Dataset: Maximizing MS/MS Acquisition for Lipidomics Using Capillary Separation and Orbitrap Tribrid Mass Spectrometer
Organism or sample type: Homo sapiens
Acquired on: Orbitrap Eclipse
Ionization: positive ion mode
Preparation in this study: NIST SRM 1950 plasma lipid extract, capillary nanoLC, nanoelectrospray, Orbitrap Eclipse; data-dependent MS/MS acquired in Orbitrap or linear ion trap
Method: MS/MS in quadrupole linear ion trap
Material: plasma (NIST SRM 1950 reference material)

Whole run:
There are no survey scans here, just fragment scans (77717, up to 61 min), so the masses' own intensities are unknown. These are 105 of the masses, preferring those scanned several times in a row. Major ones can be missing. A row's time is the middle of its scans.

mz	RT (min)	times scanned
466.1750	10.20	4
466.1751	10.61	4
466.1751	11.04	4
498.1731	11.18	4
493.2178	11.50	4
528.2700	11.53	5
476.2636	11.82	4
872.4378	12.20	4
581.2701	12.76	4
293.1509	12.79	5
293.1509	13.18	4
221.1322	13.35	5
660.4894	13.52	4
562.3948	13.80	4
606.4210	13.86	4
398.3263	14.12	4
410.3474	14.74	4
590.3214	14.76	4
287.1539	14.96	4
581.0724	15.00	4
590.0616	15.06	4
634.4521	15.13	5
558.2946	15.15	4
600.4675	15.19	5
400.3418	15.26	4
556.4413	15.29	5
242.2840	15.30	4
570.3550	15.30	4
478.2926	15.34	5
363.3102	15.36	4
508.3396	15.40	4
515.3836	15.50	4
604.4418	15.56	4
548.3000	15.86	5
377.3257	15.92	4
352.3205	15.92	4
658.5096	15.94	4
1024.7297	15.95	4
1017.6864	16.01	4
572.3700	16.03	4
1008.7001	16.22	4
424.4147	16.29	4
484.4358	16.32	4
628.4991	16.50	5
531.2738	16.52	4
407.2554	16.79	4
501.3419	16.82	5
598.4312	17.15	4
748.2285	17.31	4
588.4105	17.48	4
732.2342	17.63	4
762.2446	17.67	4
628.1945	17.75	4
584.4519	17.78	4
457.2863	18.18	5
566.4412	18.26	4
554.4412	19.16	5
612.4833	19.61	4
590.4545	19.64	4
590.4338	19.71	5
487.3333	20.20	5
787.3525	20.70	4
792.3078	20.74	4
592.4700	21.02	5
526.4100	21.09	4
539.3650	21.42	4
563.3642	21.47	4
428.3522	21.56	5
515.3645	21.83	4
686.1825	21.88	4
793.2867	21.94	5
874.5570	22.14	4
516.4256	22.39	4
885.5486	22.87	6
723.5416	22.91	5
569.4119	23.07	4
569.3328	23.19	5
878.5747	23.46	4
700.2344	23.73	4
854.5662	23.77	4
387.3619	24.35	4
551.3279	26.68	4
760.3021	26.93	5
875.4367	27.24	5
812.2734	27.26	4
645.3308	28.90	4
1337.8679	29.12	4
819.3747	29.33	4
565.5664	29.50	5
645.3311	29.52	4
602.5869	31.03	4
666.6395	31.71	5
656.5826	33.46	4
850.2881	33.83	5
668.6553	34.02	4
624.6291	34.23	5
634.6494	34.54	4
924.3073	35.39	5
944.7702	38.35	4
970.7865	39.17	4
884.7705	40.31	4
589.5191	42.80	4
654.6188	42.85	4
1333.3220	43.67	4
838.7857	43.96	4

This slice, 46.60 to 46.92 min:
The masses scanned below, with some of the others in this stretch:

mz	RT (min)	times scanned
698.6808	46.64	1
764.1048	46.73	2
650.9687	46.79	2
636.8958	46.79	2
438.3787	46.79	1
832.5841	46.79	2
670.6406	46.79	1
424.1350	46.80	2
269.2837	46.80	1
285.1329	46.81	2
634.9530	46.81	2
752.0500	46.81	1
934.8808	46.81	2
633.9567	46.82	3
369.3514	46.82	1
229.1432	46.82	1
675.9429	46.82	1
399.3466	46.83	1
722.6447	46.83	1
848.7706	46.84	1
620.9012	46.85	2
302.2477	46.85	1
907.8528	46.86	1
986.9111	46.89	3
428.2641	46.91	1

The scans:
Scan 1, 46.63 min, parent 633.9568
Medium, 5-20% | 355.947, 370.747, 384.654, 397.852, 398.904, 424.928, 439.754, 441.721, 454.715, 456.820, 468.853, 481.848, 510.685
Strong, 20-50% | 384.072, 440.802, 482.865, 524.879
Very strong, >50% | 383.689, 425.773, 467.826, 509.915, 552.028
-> Likely inorganic or metal-containing ion. Confidence 0.65.

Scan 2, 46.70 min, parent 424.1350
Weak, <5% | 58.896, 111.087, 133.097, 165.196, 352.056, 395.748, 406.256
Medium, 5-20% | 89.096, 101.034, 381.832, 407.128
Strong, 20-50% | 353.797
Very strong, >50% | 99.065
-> Not annotated.

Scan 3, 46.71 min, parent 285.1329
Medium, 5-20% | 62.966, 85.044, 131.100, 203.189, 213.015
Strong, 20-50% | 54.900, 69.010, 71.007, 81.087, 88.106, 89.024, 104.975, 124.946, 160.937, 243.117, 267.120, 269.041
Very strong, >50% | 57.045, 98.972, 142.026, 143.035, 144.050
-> No annotation.

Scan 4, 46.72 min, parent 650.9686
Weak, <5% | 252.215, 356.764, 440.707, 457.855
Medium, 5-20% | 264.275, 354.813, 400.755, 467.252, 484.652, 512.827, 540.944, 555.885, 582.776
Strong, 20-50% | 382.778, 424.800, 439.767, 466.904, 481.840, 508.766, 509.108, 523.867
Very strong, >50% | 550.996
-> Likely inorganic or metal-containing ion. Confidence 0.65.

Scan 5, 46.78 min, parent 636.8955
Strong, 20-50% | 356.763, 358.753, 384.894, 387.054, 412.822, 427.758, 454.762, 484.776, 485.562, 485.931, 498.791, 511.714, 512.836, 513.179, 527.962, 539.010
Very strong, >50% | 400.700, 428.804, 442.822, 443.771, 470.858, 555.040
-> Likely inorganic or metal-containing ion. Confidence 0.65.

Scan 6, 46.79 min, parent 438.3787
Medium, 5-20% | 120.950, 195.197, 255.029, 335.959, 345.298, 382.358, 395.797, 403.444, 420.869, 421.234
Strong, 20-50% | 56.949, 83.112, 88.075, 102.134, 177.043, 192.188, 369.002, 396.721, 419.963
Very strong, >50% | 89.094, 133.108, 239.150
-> Unassigned.

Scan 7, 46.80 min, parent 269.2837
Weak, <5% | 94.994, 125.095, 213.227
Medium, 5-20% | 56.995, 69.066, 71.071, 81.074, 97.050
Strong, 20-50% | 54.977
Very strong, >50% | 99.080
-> A weak lead: FOH 18:1, C18H36O, [M+H]+. Confidence 0.56.
Peaks: 99.080 C6H11O+

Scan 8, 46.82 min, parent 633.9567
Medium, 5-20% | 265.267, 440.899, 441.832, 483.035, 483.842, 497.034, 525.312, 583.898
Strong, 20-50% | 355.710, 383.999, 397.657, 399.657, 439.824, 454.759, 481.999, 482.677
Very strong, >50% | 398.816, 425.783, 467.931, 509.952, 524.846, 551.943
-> Likely inorganic or metal-containing ion. Confidence 0.65.

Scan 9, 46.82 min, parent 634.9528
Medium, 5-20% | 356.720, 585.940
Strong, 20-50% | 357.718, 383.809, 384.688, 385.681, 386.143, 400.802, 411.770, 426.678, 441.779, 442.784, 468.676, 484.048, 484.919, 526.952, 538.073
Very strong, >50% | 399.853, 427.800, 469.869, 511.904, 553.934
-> Likely inorganic or metal-containing ion. Confidence 0.65.

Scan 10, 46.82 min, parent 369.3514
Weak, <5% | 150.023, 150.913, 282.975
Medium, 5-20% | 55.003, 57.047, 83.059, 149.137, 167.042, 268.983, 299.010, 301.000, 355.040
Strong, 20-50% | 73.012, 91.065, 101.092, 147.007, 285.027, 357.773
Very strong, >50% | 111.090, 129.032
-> Ion formula probably C27H45+. May be an in-source fragment. Some main peaks are unassigned, so the spectrum may be mixed.

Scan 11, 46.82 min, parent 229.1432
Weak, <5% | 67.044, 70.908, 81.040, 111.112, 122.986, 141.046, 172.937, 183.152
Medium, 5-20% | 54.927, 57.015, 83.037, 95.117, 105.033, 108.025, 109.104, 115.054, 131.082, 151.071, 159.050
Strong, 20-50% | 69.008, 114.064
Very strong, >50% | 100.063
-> Ion formula probably C12H21O4+. This ion alone may not settle the call. Some main peaks are unassigned, so the spectrum may be mixed.

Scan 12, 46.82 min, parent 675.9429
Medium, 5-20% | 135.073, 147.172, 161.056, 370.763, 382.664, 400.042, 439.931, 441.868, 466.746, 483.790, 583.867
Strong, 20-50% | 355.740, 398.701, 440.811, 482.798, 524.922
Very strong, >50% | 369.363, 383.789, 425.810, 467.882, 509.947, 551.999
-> Likely inorganic or metal-containing ion. Confidence 0.65.

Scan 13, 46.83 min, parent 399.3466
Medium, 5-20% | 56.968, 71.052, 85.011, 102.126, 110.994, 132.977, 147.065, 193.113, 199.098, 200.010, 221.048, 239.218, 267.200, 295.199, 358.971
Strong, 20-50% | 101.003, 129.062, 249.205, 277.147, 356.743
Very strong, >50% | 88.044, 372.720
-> Ion formula probably C24H47O4+. Some main peaks are unassigned, so the spectrum may be mixed.

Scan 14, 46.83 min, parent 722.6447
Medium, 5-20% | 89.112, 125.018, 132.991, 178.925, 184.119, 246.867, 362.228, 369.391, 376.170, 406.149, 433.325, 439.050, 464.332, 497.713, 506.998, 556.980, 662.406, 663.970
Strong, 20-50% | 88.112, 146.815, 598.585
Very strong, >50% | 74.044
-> Unknown.

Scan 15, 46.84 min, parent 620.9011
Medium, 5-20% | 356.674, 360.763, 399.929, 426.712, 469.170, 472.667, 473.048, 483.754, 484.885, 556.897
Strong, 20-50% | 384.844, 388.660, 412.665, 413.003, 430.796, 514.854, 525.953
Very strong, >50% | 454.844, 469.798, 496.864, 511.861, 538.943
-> Likely inorganic or metal-containing ion. Confidence 0.65.

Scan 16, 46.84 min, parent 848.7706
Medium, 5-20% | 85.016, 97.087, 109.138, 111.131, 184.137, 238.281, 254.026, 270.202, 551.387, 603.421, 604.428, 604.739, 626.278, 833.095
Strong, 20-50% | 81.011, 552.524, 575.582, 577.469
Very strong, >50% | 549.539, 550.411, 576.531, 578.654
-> Ion formula probably C53H102NO6+.

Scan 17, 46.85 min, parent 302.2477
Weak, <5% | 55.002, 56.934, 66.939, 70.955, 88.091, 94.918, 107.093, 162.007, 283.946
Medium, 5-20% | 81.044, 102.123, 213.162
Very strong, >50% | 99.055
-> Ion formula probably C20H32NO+. Some main peaks are unassigned, so the spectrum may be mixed.

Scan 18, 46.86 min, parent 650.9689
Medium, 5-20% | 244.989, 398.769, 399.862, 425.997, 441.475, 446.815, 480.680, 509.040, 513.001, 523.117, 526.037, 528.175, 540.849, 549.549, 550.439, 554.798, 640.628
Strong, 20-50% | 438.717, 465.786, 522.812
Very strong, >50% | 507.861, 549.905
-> Likely inorganic or metal-containing ion. Confidence 0.65.

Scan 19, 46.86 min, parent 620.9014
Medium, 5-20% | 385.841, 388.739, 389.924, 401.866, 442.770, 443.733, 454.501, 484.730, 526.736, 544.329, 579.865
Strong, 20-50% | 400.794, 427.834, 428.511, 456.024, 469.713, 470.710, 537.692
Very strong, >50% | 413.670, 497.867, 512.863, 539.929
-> Likely inorganic or metal-containing ion. Confidence 0.65.

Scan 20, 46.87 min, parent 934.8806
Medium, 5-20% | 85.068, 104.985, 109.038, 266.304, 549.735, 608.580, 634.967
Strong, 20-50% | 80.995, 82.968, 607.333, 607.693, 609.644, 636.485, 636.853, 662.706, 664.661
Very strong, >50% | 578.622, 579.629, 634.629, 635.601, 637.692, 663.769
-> Composition C59H116NO6+; not identified further.

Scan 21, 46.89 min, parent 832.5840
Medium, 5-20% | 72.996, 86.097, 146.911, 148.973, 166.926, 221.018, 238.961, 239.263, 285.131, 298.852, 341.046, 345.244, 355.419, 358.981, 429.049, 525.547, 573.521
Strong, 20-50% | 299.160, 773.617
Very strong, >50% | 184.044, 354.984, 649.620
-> Ion formula probably C48H83NO8P+. This scan alone may not settle the call.

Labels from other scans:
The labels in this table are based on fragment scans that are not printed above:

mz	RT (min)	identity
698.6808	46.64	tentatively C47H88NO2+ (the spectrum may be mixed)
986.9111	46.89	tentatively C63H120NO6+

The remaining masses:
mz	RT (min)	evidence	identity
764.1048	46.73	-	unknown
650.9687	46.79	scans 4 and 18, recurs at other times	probably an inorganic or metal-containing ion (perhaps background, or a peak's tail)
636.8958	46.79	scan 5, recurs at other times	probably an inorganic or metal-containing ion (perhaps background, or a peak's tail)
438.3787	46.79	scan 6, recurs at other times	unknown (perhaps background, or a peak's tail)
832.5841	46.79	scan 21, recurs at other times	tentatively C48H83NO8P+ (perhaps background, or a peak's tail)
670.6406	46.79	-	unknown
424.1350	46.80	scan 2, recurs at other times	unknown (perhaps background, or a peak's tail)
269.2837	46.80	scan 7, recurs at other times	tentatively FOH 18:1, C18H36O [M+H]+ (perhaps background, or a peak's tail)
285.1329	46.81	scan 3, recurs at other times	unknown (perhaps background, or a peak's tail)
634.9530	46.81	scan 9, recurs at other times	probably an inorganic or metal-containing ion (perhaps background, or a peak's tail)
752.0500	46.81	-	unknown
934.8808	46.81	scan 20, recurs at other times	probably C59H116NO6+ (perhaps background, or a peak's tail)
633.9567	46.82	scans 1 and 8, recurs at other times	probably an inorganic or metal-containing ion (perhaps background, or a peak's tail)
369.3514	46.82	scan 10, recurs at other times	tentatively C27H45+ (the spectrum may be mixed) (perhaps background, or a peak's tail)
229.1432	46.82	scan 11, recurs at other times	tentatively C12H21O4+ (the spectrum may be mixed) (perhaps background, or a peak's tail)
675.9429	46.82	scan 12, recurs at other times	probably an inorganic or metal-containing ion (perhaps background, or a peak's tail)
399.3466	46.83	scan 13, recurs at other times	tentatively C24H47O4+ (the spectrum may be mixed) (perhaps background, or a peak's tail)
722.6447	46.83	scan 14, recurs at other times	unknown (perhaps background, or a peak's tail)
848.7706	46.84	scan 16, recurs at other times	tentatively C53H102NO6+ (perhaps background, or a peak's tail)
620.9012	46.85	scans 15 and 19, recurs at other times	probably an inorganic or metal-containing ion (perhaps background, or a peak's tail)
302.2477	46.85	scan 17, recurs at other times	tentatively C20H32NO+ (the spectrum may be mixed) (perhaps background, or a peak's tail)
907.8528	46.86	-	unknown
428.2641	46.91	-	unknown